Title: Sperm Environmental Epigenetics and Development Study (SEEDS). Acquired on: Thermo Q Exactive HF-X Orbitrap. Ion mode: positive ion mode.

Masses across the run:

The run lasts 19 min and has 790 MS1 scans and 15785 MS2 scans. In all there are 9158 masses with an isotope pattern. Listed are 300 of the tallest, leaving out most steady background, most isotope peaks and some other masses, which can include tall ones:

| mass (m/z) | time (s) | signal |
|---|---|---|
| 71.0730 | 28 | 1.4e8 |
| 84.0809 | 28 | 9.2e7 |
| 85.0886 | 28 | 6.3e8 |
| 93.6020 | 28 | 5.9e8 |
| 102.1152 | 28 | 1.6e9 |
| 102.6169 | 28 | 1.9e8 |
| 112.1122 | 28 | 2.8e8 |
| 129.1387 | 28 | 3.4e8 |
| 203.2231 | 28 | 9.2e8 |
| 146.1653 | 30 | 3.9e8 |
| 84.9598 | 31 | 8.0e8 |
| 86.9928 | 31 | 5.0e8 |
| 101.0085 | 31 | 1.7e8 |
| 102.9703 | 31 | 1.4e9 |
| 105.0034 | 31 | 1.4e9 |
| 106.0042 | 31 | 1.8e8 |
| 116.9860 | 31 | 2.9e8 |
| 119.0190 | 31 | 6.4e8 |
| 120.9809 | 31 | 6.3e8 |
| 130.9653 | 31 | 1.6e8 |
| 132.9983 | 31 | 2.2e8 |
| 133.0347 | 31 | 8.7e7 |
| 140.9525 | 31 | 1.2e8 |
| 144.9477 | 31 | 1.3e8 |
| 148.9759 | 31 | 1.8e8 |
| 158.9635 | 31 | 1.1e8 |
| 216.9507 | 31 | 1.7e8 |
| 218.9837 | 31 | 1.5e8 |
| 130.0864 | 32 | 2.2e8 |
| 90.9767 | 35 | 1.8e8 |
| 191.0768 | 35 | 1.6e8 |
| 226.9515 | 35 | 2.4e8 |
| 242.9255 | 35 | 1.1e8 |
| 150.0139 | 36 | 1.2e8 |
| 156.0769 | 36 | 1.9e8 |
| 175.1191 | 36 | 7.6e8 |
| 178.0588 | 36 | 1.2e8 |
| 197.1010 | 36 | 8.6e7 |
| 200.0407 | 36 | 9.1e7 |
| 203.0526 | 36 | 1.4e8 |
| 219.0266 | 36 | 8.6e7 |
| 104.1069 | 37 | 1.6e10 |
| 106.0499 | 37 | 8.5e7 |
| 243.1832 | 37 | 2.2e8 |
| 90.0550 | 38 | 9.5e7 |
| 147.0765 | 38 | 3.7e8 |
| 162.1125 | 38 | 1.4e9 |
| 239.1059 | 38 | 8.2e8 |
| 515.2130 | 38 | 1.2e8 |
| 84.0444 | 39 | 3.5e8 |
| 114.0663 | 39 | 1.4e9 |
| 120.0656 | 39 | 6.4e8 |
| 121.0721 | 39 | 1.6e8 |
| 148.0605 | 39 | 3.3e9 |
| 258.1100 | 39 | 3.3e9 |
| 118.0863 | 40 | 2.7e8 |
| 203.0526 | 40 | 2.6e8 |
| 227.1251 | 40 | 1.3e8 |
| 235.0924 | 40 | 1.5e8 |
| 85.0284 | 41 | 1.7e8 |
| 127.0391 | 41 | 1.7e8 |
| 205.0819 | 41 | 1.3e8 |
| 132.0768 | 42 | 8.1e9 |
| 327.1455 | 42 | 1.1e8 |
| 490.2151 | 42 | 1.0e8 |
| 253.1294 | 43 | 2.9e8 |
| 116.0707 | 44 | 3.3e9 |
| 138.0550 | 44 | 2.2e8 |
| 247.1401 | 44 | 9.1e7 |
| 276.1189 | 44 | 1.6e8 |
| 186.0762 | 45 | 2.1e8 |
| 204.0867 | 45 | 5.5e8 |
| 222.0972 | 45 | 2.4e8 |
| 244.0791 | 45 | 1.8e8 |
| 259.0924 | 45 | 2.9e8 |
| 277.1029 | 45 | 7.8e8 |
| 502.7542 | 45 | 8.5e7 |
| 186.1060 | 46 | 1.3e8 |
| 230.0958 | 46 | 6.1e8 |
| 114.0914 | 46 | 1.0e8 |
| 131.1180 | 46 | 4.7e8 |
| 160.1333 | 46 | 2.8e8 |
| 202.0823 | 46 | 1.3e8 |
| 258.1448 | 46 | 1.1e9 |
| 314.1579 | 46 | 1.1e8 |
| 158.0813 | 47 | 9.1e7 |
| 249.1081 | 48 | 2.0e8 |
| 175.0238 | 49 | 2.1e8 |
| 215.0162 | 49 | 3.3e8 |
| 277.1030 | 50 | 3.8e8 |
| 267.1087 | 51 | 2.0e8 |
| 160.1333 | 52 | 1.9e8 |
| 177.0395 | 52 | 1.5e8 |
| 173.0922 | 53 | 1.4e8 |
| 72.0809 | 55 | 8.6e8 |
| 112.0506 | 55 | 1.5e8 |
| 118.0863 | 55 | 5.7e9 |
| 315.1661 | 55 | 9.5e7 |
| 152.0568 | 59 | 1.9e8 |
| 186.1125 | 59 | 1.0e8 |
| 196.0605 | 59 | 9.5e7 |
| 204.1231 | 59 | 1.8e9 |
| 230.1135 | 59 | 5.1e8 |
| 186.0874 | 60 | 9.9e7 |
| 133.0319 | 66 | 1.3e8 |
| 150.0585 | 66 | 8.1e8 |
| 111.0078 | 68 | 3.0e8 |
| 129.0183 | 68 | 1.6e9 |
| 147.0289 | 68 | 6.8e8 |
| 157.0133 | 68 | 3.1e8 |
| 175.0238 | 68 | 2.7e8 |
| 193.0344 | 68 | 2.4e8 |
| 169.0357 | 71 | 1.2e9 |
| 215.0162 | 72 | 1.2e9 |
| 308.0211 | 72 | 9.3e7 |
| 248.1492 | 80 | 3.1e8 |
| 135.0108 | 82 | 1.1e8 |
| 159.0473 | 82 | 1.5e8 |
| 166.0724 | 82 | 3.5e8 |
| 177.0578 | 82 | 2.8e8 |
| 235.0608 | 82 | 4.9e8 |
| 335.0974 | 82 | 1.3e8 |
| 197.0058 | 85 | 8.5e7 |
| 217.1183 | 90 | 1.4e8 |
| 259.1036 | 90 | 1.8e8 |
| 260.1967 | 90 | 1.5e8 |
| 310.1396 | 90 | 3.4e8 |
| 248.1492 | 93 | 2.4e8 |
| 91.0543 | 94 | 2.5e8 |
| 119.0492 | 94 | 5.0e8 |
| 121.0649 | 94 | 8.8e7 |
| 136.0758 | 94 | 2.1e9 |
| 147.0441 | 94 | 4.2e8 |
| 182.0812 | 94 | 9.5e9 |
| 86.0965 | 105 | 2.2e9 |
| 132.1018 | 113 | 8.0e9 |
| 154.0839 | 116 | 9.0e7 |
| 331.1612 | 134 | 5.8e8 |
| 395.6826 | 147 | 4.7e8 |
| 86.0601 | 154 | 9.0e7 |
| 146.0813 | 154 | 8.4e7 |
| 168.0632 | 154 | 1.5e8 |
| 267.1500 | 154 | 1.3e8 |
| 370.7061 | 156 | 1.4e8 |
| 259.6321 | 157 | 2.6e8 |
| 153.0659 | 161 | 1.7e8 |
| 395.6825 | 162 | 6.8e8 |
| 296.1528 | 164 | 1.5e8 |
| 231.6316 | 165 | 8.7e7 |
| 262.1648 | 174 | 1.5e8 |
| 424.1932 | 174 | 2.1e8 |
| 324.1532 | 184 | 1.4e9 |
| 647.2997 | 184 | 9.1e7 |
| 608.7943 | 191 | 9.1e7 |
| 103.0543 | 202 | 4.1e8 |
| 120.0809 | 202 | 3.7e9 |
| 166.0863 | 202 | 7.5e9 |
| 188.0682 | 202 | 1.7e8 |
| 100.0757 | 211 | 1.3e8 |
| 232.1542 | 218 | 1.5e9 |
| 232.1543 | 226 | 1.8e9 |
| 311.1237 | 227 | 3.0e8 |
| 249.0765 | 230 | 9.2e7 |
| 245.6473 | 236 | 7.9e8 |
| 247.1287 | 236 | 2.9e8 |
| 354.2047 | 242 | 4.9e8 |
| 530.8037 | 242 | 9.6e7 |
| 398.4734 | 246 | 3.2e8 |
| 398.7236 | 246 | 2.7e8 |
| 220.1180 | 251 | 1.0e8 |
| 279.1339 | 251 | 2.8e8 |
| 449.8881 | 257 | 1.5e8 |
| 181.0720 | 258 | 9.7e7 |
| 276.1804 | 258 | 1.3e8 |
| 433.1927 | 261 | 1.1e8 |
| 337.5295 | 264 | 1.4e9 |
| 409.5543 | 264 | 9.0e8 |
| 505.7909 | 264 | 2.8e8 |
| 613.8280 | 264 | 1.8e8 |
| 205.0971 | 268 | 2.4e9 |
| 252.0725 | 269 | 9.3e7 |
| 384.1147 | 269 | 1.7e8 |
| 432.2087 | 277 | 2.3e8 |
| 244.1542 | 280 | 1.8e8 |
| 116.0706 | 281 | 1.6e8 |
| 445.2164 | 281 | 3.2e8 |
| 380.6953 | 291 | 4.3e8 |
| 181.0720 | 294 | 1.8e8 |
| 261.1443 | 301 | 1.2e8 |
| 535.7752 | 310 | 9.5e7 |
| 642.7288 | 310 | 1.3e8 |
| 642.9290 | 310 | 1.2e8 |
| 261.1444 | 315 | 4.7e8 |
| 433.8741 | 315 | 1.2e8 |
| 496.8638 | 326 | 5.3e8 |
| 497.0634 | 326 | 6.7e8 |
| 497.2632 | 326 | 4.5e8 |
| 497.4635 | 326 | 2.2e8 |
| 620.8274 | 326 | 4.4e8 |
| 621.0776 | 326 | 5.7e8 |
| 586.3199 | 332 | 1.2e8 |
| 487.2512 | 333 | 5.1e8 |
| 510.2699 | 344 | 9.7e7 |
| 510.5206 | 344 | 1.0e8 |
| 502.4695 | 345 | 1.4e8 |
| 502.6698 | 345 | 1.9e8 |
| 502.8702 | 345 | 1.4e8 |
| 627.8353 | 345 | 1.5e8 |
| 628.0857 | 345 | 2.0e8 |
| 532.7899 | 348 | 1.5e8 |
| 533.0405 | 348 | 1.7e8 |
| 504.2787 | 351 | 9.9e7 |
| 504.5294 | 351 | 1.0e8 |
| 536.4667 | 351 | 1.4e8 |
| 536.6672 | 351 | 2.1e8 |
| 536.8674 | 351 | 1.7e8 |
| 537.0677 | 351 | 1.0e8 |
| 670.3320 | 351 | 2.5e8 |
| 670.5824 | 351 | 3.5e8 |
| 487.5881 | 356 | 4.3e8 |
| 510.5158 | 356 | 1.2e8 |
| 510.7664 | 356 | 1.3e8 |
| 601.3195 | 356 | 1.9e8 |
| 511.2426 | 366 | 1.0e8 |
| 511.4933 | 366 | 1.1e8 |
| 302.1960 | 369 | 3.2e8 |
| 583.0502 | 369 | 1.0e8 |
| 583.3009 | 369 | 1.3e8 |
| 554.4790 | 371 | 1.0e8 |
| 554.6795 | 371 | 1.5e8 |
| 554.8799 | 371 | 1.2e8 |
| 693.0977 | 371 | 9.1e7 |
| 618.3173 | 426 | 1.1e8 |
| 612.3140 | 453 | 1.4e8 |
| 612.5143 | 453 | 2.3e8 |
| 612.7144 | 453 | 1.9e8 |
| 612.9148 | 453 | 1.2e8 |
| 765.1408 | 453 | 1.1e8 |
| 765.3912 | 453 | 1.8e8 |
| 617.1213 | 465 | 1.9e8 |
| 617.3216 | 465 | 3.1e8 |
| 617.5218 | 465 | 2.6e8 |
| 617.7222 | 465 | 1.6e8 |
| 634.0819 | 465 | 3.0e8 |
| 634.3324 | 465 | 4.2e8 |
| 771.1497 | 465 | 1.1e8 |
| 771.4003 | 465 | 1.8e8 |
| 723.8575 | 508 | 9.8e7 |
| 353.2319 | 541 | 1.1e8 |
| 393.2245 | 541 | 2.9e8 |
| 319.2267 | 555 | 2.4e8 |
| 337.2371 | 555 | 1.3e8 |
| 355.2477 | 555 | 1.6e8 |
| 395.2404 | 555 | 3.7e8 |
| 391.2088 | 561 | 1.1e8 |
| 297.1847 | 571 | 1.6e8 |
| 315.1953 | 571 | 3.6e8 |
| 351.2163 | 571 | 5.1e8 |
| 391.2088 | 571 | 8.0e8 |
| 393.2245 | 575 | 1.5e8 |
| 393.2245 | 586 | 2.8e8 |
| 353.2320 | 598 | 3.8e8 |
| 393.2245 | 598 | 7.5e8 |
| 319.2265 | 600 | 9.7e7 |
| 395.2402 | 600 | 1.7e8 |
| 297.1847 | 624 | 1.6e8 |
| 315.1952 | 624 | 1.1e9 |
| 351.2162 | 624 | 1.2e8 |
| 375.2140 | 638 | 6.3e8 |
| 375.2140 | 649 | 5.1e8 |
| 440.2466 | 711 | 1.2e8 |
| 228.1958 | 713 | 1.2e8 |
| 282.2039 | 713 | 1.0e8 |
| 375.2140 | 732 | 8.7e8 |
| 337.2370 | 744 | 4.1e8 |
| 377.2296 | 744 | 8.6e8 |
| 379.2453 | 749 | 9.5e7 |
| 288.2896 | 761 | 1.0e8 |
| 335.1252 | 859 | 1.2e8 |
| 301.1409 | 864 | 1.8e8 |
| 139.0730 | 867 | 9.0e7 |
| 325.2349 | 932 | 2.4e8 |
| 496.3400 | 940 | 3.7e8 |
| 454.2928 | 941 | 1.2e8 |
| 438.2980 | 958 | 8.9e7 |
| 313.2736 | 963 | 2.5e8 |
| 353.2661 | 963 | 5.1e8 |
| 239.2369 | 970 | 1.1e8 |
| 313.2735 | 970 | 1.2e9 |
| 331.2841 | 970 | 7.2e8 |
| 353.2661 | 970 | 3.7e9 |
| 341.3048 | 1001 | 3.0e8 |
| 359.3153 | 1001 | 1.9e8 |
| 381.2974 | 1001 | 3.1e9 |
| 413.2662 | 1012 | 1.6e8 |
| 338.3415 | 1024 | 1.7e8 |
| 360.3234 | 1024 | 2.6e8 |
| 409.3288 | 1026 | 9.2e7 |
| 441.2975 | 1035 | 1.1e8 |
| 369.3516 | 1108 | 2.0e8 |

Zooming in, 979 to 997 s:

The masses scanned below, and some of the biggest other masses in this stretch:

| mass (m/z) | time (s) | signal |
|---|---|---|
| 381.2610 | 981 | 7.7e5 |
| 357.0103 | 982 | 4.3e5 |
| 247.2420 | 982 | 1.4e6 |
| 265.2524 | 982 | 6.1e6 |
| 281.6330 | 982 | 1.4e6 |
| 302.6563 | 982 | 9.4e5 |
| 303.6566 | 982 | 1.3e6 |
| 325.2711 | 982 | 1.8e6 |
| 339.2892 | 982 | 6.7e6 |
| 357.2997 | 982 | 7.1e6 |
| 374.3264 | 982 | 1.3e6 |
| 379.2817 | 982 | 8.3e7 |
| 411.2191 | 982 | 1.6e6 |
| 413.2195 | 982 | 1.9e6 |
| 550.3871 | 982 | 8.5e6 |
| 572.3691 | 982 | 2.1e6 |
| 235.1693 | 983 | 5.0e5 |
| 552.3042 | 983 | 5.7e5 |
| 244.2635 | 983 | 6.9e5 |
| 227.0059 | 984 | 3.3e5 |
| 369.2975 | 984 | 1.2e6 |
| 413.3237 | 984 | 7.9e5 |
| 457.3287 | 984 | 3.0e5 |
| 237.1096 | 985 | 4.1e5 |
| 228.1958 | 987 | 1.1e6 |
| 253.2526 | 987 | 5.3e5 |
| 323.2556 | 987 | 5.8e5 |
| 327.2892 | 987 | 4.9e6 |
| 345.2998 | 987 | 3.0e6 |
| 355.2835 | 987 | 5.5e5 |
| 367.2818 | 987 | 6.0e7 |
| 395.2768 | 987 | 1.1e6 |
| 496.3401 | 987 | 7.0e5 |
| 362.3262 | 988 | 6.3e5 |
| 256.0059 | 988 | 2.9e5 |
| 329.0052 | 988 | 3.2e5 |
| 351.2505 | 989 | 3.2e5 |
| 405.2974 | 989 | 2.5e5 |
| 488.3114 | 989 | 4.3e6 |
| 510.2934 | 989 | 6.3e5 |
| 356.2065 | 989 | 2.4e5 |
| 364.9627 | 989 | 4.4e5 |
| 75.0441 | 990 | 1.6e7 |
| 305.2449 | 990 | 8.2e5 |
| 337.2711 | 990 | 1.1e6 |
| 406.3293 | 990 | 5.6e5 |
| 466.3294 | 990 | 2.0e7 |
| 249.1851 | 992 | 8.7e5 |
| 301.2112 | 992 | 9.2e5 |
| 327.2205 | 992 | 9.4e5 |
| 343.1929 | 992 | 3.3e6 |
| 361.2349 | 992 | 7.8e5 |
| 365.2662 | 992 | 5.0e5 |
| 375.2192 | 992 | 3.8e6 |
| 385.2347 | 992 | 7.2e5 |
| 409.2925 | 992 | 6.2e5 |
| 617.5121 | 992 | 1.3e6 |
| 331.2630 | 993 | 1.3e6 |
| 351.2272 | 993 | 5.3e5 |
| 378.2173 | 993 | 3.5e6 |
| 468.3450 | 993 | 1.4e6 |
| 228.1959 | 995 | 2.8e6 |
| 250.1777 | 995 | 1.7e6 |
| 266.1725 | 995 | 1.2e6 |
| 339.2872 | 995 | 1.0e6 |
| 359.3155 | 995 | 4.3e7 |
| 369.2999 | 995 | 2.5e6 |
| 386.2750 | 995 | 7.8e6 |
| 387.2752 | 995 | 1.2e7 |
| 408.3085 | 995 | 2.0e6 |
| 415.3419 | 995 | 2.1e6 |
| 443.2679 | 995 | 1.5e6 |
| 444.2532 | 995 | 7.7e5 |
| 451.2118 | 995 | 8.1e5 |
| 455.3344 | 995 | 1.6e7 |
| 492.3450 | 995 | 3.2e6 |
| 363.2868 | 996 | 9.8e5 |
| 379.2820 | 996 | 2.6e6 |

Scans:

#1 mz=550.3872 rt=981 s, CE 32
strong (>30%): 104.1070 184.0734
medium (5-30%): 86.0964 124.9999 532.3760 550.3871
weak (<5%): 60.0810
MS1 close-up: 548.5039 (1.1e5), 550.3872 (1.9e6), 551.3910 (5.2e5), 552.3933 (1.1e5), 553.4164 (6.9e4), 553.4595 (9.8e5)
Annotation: LPC 20:1, C28H56NO7P, [M+H]+; lysophosphatidylcholine by its class-specific fragments.
Peaks: 60.0810 C3H10N+ | 86.0964 C5H12N+ | 104.1070 C5H14NO+ | 124.9999 C2H6O4P+ | 184.0734 C5H15NO4P+ | 532.3760 C28H55NO6P+ loss of H2O | 550.3871 C28H57NO7P+ (precursor)

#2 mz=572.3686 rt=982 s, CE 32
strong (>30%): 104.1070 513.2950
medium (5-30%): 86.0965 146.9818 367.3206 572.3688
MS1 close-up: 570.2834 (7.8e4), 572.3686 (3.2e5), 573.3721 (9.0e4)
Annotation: Comes out with scan 1, and together they fit one molecule, C28H56NO7P, as [M+H]+ there and [M+Na]+ here. So this ion is probably C28H56NNaO7P+.
Peaks: 86.0965 C5H12N+ | 104.1070 C5H14NO+ | 146.9818 C2H5NaO4P+ | 367.3206 C23H43O3+ | 513.2950 C25H47NaO7P+ loss of C3H9N | 572.3688 C28H56NNaO7P+ (precursor)

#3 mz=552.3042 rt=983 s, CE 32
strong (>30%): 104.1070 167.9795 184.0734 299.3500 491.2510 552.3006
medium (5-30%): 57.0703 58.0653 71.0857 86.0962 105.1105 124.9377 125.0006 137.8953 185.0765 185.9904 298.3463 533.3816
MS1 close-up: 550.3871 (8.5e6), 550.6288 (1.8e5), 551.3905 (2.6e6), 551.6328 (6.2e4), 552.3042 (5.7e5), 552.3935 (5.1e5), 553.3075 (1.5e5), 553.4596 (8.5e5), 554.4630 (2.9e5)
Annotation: Low-mass fragments fit 104.1070 C5H14NO+, 86.0962 C5H12N+, 71.0857 C5H11+, 58.0653 C3H8N+, 57.0703 C4H9+.

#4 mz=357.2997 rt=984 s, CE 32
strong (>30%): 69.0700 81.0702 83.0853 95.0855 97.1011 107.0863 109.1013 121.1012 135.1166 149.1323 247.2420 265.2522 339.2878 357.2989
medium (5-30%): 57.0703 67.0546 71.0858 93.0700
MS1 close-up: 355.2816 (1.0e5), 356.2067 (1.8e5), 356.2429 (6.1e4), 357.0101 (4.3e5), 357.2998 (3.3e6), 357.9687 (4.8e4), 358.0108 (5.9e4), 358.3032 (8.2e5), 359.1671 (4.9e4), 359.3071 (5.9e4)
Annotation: C21H40O4, seen as [M+H]+: MG 18:1.
Peaks: 57.0703 C4H9+ | 67.0546 C5H7+ | 69.0700 C5H9+ | 71.0858 C5H11+ | 81.0702 C6H9+ | 83.0853 C6H11+ | 93.0700 C7H9+ | 95.0855 C7H11+ | 97.1011 C7H13+ | 107.0863 C8H11+ | 109.1013 C8H13+ | 121.1012 C9H13+ | 135.1166 C10H15+ | 149.1323 C11H17+ | 247.2420 C18H31+ | 265.2522 C18H33O+ loss of C3H8O3 | 357.2989 C21H41O4+ (precursor)

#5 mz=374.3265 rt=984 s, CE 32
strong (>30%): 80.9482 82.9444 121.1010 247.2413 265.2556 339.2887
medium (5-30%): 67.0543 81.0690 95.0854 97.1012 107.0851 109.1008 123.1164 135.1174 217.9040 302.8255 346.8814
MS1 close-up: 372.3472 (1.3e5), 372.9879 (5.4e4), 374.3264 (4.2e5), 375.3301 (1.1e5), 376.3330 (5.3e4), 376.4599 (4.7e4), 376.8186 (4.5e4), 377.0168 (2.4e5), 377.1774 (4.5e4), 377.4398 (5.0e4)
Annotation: Ion formula C21H44NO4+; adduct and structure open. (p = 1.00).
Peaks: 67.0543 C5H7+ | 81.0690 C6H9+ | 95.0854 C7H11+ | 97.1012 C7H13+ | 107.0851 C8H11+ | 109.1008 C8H13+ | 121.1010 C9H13+ | 123.1164 C9H15+ | 135.1174 C10H15+ | 247.2413 C18H31+ | 339.2887 C21H39O3+ loss of H2O + NH3

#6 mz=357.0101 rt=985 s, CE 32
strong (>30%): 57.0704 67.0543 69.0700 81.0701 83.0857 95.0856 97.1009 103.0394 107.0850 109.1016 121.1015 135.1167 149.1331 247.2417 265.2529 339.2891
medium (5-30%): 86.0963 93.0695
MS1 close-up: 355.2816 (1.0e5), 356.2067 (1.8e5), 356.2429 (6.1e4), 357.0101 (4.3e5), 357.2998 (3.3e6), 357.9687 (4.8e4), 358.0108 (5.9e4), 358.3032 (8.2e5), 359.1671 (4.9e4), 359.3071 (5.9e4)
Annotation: Likely inorganic or metal-containing ion. A better scan would help confirm this. (p = 0.78) The spectrum may be mixed.

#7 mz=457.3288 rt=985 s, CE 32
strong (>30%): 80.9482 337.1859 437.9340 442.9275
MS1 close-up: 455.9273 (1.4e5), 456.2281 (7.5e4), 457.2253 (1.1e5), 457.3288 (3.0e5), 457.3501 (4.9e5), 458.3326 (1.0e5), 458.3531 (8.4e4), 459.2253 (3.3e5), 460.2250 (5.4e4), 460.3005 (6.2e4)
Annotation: Ion formula C27H46NaO4+; adduct and structure open. This ion alone may not settle the call. The spectrum may be mixed.

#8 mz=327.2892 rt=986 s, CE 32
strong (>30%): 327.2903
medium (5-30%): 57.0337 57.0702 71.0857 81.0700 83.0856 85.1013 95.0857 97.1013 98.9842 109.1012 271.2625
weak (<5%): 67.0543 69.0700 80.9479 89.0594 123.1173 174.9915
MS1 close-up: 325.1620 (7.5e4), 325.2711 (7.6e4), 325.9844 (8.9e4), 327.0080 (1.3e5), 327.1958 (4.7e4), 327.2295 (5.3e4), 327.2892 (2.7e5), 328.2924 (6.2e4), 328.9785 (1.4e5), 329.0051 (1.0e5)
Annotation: A weak lead: MG 17:0, C20H40O4, [M+H-H2O]+. (p = 0.65).
Peaks: 57.0337 C3H5O+ | 57.0702 C4H9+ | 67.0543 C5H7+ | 69.0700 C5H9+ | 71.0857 C5H11+ | 81.0700 C6H9+ | 83.0856 C6H11+ | 85.1013 C6H13+ | 95.0857 C7H11+ | 97.1013 C7H13+ | 109.1012 C8H13+ | 123.1173 C9H15+ | 271.2625 C17H35O2+ loss of C3H4O | 327.2903 C20H39O3+ (precursor)

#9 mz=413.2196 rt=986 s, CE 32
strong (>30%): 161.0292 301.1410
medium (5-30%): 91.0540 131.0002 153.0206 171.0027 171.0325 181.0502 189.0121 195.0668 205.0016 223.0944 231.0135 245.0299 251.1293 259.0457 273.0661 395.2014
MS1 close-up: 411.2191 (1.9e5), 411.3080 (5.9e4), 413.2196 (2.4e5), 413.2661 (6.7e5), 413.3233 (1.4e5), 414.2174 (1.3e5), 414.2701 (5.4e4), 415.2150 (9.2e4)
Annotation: Low-mass fragments fit 91.0540 C7H7+. The spectrum may be mixed.

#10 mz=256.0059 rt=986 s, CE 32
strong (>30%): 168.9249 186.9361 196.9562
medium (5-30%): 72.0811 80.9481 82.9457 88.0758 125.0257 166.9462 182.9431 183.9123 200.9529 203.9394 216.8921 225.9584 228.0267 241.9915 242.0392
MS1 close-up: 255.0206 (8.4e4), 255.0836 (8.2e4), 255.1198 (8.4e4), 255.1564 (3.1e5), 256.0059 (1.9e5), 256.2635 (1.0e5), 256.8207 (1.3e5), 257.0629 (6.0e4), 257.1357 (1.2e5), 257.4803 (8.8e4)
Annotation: Likely inorganic or metal-containing ion. (p = 0.80)

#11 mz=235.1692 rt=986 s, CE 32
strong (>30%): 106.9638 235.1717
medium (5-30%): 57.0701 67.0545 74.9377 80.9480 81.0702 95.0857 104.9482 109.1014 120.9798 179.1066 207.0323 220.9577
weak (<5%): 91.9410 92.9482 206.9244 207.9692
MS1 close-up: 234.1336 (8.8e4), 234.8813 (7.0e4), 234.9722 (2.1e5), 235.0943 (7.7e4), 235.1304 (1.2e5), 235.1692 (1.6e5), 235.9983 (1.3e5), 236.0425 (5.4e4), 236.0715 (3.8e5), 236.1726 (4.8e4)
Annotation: Mass differences fit C4H8 to 179.1066. Low-mass fragments fit 109.1014 C8H13+, 95.0857 C7H11+, 81.0702 C6H9+, 67.0545 C5H7+, 57.0701 C4H9+. The spectrum may be mixed.

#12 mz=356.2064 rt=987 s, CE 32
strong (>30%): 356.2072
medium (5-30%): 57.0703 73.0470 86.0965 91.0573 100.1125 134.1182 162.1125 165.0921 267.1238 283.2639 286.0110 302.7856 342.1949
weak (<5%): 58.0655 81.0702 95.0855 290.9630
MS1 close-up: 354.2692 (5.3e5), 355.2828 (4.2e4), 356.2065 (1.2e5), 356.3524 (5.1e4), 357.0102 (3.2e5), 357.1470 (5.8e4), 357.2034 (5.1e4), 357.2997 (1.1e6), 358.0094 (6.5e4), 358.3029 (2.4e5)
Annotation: Best ion formula, uncertain: C18H30NO6+. The call may need more than this one scan. (p = 0.57).
Peaks: 57.0703 C4H9+ | 81.0702 C6H9+ | 95.0855 C7H11+ | 162.1125 C7H16NO3+ | 165.0921 C10H13O2+ | 267.1238 C14H19O5+ loss of C4H11NO | 356.2072 C18H30NO6+ (precursor)

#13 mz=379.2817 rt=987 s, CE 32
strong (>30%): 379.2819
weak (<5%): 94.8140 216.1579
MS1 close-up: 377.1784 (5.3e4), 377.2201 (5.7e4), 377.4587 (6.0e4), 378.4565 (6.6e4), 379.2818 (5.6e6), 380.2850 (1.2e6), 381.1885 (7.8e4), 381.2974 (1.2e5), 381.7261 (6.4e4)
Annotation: Appears at about the same time as scan 4, and the two masses fit one molecule, C21H40O4, as [M+H]+ there and [M+Na]+ here. So this ion is probably C21H40NaO4+.

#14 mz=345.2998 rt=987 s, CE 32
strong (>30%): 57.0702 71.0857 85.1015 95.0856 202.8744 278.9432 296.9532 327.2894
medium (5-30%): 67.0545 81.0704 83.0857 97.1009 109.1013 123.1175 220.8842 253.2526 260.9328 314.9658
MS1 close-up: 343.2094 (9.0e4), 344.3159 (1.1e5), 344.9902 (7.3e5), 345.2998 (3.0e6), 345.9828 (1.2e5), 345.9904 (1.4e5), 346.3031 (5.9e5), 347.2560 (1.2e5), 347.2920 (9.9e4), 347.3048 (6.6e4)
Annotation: Appears at about the same time as scan 8, and the two masses fit one molecule, C20H40O4, as [M+H-H2O]+ there and [M+H]+ here. Probably MG 17:0, C20H40O4, as [M+H]+. (p = 0.74).
Peaks: 57.0702 C4H9+ | 67.0545 C5H7+ | 71.0857 C5H11+ | 81.0704 C6H9+ | 83.0857 C6H11+ | 85.1015 C6H13+ | 95.0856 C7H11+ | 97.1009 C7H13+ | 109.1013 C8H13+ | 123.1175 C9H15+ | 253.2526 C17H33O+ loss of C3H8O3 | 327.2894 C20H39O3+ loss of H2O

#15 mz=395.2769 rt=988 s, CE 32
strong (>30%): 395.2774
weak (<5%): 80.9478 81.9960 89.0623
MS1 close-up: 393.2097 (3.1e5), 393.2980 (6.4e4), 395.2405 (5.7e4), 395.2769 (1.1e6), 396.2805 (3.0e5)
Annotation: Best ion formula, uncertain: C21H40NaO5+. This ion alone may not settle the call.

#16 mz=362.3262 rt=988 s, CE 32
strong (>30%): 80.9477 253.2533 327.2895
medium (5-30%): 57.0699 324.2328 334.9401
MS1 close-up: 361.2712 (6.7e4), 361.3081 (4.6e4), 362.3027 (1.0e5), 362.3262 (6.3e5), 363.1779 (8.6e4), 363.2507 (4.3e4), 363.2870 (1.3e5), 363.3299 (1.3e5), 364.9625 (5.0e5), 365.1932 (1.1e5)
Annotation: A weak lead: MG 17:0, C20H40O4, [M+NH4]+. (p = 0.61).
Peaks: 57.0699 C4H9+ | 253.2533 C17H33O+ | 327.2895 C20H39O3+ loss of H2O + NH3

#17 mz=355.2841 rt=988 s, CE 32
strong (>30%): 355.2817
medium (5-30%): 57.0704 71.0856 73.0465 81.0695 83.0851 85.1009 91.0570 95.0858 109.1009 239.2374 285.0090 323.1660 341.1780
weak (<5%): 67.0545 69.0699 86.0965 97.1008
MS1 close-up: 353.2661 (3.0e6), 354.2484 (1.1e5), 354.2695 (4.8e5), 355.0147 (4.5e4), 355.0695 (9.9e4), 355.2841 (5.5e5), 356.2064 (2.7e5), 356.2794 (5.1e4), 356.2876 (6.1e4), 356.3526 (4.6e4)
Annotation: Low-mass fragments fit 109.1009 C8H13+, 97.1008 C7H13+, 95.0858 C7H11+, 86.0965 C5H12N+, 85.1009 C6H13+, 83.0851 C6H11+, 81.0695 C6H9+, 71.0856 C5H11+, 69.0699 C5H9+, 67.0545 C5H7+, 57.0704 C4H9+.

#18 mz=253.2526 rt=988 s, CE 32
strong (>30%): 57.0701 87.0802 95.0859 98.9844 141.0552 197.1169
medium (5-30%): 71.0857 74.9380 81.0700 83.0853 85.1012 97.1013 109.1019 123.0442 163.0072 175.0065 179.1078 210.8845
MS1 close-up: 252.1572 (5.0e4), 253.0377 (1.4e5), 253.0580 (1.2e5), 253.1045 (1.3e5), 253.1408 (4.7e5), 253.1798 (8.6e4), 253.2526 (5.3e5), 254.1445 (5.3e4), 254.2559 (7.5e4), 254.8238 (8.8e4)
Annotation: Appears at about the same time as scan 14, which has this ion among its fragments, so it may be a piece broken off in the ion source. From this scan alone: Ion formula C17H33O+; adduct and structure open. A better scan would help confirm this. The spectrum may be mixed.

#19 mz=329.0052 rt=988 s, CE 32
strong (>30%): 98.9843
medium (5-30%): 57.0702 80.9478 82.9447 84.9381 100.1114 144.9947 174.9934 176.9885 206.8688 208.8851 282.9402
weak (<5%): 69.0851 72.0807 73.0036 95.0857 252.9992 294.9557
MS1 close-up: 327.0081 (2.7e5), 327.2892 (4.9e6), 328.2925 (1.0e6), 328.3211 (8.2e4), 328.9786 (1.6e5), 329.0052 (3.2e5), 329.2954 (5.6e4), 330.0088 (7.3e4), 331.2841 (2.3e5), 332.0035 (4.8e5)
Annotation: Likely inorganic or metal-containing ion. (p = 0.80) The spectrum may be mixed.

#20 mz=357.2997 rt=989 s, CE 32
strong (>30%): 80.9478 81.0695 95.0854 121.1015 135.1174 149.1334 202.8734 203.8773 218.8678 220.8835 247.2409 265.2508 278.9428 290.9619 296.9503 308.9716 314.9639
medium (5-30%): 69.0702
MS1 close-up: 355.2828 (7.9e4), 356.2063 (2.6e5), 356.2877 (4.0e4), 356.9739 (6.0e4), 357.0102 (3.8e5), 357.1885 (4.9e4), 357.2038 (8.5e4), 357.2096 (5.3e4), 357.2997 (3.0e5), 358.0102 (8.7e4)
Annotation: Low-mass fragments fit 135.1174 C10H15+, 121.1015 C9H13+, 95.0854 C7H11+, 81.0695 C6H9+, 69.0702 C5H9+. The spectrum may be mixed.

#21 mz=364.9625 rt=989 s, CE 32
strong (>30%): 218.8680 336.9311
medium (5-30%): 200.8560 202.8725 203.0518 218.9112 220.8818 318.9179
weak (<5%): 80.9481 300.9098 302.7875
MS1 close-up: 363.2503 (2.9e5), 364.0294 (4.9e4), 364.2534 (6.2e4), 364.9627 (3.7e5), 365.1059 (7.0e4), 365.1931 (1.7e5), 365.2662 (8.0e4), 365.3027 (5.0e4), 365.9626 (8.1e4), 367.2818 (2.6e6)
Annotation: Likely inorganic or metal-containing ion. (p = 0.80) The spectrum may be mixed.

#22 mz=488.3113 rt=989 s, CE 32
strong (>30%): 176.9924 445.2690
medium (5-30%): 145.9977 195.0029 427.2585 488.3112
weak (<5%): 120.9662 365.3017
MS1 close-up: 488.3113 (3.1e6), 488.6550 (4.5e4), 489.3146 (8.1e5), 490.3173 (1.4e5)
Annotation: Probably LPE O-18:1, C23H48NO6P, as [M+Na]+. (p = 0.72).
Peaks: 145.9977 C2H6NNaO3P+ | 176.9924 C3H7NaO5P+ | 195.0029 C3H9NaO6P+ | 427.2585 C21H41NaO5P+ loss of C2H7NO | 445.2690 C21H43NaO6P+ loss of C2H5N | 488.3112 C23H48NNaO6P+ (precursor)

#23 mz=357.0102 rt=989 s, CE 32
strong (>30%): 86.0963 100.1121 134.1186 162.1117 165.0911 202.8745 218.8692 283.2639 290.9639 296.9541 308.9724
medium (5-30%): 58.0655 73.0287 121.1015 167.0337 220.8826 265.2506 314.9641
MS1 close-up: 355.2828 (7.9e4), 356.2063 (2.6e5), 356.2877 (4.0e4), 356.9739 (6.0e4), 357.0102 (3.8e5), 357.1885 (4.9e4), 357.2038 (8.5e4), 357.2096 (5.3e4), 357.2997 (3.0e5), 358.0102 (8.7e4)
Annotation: Likely inorganic or metal-containing ion. (p = 0.80) The spectrum may be mixed.

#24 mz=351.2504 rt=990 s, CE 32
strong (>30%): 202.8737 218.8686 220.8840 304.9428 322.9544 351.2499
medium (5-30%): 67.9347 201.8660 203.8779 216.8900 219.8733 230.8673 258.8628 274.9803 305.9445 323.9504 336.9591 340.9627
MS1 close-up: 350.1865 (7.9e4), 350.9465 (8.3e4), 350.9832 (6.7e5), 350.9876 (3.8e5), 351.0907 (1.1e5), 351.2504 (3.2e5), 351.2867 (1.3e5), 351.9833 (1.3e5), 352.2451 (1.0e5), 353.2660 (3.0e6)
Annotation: Best ion formula, uncertain: C19H36NaO4+. This ion alone may not settle the call. Much of the strong signal is not assigned to this ion. The spectrum may be mixed.

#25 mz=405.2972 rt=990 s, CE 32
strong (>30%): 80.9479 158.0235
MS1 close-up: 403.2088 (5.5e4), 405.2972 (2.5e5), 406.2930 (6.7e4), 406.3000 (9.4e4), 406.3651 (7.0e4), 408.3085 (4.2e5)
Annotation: Ion formula C23H42NaO4+; adduct and structure open. This ion alone may not settle the call.

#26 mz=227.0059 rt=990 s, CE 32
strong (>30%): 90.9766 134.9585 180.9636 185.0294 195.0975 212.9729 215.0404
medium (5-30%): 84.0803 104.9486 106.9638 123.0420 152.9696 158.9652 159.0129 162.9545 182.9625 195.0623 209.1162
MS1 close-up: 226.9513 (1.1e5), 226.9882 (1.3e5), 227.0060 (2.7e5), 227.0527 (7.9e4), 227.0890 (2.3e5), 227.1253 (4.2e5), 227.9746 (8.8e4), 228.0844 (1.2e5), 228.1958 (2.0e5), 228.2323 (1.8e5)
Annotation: Probably not a sample metabolite as such: nickel adduct ion, NiC6H12NO3Na+. (p = 0.52) The spectrum may be mixed.

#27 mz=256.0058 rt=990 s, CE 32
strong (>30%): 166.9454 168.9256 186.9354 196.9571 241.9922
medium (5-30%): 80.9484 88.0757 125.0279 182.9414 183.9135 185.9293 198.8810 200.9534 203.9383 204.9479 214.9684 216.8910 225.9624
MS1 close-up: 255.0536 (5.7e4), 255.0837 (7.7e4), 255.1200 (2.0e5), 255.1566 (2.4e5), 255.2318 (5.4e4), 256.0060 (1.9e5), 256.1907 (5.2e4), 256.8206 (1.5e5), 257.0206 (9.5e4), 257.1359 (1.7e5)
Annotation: Likely inorganic or metal-containing ion. (p = 0.80)

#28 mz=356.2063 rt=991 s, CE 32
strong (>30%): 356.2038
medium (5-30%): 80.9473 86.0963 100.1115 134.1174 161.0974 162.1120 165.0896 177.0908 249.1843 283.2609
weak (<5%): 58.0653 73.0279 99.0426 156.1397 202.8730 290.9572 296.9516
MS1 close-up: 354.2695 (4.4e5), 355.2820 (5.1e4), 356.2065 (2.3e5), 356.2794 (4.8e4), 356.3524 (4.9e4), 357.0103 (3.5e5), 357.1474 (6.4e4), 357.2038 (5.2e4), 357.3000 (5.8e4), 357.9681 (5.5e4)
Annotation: Low-mass fragments fit 134.1174 C6H16NO2+, 86.0963 C5H12N+, 73.0279 C3H5O2+, 58.0653 C3H8N+.

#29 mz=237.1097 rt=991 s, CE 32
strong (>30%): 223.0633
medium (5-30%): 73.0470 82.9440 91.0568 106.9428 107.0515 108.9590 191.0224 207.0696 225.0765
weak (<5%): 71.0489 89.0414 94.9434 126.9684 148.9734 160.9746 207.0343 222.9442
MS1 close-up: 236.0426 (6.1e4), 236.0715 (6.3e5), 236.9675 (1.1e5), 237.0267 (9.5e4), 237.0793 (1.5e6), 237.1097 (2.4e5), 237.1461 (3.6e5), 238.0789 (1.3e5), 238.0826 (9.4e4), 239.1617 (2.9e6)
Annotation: Likely siloxane background ion. (p = 0.95) The spectrum may be mixed.

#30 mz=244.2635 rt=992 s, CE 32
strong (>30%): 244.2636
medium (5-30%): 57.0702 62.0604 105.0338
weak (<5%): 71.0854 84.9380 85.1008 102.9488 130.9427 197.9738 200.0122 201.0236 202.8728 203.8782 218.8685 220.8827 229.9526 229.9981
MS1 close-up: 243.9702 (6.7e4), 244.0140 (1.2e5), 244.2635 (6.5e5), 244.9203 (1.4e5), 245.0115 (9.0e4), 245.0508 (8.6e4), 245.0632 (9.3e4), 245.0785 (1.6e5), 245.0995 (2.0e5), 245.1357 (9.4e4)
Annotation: Likely formula C15H33NO ([M+H]+, ion C15H34NO+).

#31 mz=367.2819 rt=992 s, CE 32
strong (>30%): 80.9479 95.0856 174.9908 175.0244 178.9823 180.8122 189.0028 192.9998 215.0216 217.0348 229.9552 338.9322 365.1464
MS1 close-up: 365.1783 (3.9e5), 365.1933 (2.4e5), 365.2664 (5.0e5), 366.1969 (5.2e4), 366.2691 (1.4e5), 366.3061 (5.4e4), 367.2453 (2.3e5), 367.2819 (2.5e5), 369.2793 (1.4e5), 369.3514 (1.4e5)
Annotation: Comes out with scan 14, and the two masses fit one molecule, C20H40O4, as [M+H]+ there and [M+Na]+ here. The ion is then C20H40NaO4+.

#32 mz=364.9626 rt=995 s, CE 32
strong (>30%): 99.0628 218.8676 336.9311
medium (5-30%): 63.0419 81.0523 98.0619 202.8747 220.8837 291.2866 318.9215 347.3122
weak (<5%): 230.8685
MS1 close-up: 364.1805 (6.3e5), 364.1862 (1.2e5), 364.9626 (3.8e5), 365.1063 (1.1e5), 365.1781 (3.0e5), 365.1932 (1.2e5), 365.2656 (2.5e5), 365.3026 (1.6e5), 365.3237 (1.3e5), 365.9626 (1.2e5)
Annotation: Likely inorganic or metal-containing ion. A better scan would help confirm this. (p = 0.78) The spectrum may be mixed.

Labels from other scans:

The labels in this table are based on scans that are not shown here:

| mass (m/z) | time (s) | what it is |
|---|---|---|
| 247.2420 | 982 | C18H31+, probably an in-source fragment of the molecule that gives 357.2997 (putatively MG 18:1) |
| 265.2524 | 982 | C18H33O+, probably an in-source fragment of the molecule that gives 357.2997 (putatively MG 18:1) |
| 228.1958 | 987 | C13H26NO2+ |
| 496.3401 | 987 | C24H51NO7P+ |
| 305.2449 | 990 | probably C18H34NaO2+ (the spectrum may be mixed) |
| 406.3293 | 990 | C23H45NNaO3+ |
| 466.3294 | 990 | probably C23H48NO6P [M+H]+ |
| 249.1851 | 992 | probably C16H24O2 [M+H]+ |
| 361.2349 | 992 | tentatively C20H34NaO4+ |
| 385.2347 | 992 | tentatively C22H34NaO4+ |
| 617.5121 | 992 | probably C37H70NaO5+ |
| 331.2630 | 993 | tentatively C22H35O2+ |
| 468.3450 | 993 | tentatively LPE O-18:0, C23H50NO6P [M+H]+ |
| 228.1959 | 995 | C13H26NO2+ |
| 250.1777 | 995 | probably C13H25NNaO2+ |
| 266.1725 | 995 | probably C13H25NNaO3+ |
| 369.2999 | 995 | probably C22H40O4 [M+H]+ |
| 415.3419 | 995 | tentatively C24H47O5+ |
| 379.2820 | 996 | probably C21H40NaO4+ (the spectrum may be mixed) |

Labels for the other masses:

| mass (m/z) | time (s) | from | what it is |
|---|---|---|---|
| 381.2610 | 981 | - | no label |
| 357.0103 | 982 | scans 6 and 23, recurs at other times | probably an inorganic or metal-containing ion (perhaps background, or a peak's tail) |
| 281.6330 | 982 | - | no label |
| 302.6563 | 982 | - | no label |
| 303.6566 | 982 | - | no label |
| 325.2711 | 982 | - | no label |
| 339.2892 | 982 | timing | probably [M+H-H2O]+ of the molecule that gives 357.2997 (putatively MG 18:1) |
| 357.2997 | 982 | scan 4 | putatively MG 18:1, C21H40O4 [M+H]+ |
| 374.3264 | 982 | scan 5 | C21H44NO4+ |
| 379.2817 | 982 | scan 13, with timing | probably [M+Na]+ of the molecule that gives 357.2997 (putatively MG 18:1) |
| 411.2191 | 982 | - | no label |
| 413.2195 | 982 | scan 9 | no label |
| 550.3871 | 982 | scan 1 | LPC 20:1, C28H56NO7P [M+H]+ |
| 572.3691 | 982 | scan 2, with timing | probably [M+Na]+ of the molecule that gives 550.3871 (LPC 20:1) |
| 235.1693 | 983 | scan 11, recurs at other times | no label (perhaps background, or a peak's tail) |
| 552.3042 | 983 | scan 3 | no label |
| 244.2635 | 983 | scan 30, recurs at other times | probably C15H33NO [M+H]+ (perhaps background, or a peak's tail) |
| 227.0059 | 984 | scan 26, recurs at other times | probably a nickel adduct ion (perhaps background, or a peak's tail) |
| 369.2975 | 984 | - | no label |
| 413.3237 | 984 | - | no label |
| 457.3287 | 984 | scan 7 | probably C27H46NaO4+ (the spectrum may be mixed) |
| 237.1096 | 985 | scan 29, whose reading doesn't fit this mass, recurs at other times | no label (perhaps background, or a peak's tail) |
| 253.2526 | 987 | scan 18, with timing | C17H33O+, probably an in-source fragment of the molecule that gives 345.2998 (likely MG 17:0) |
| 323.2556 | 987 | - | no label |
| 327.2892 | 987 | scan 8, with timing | probably [M+H-H2O]+ of the molecule that gives 345.2998 (likely MG 17:0) |
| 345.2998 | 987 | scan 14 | likely MG 17:0, C20H40O4 [M+H]+ |
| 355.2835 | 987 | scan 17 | no label |
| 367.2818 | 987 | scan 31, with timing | probably [M+Na]+ of the molecule that gives 345.2998 (likely MG 17:0) |
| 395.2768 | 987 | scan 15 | tentatively C21H40NaO5+ |
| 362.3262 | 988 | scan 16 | tentatively MG 17:0, C20H40O4 [M+NH4]+ |
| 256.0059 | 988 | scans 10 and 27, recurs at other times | probably an inorganic or metal-containing ion (perhaps background, or a peak's tail) |
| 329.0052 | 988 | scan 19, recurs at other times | probably an inorganic or metal-containing ion (perhaps background, or a peak's tail) |
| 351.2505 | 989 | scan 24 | tentatively C19H36NaO4+ (the spectrum may be mixed) |
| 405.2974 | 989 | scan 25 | probably C23H42NaO4+ |
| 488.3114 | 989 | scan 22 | likely LPE O-18:1, C23H48NO6P [M+Na]+ |
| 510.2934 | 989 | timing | probably [M+2Na-H]+ of the molecule that gives 488.3114 (likely LPE O-18:1) |
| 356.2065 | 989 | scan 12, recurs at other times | tentatively C18H30NO6+ (perhaps background, or a peak's tail) |
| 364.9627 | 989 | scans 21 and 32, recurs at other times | probably an inorganic or metal-containing ion (perhaps background, or a peak's tail) |
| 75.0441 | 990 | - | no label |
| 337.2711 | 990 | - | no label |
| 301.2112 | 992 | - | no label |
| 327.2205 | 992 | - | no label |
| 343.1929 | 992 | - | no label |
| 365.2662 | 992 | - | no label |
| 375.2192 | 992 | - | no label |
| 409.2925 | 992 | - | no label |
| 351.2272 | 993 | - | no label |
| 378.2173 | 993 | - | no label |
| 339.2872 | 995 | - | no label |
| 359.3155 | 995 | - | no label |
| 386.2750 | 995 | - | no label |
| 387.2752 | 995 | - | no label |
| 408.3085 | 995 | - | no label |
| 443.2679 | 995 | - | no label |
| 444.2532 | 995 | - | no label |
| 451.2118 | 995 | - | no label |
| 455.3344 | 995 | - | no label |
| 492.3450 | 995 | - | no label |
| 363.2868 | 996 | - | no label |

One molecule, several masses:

- At 982 s, 2 masses probably come from one molecule, LPC 20:1 (C28H56NO7P): 550.3871 [M+H]+ and 572.3691 [M+Na]+.
- At 982 s, 5 masses probably come from one molecule, putatively MG 18:1 (C21H40O4): 357.2997 [M+H]+, 379.2817 [M+Na]+, 339.2892 [M+H-H2O]+, 247.2420 fragment and 265.2524 fragment.
- At 987 s, 4 masses probably come from one molecule, likely MG 17:0 (C20H40O4): 345.2998 [M+H]+, 367.2818 [M+Na]+, 327.2892 [M+H-H2O]+ and 253.2526 fragment.
- At 989 s, 2 masses probably come from one molecule, likely LPE O-18:1 (C23H48NO6P): 488.3114 [M+Na]+ and 510.2934 [M+2Na-H]+.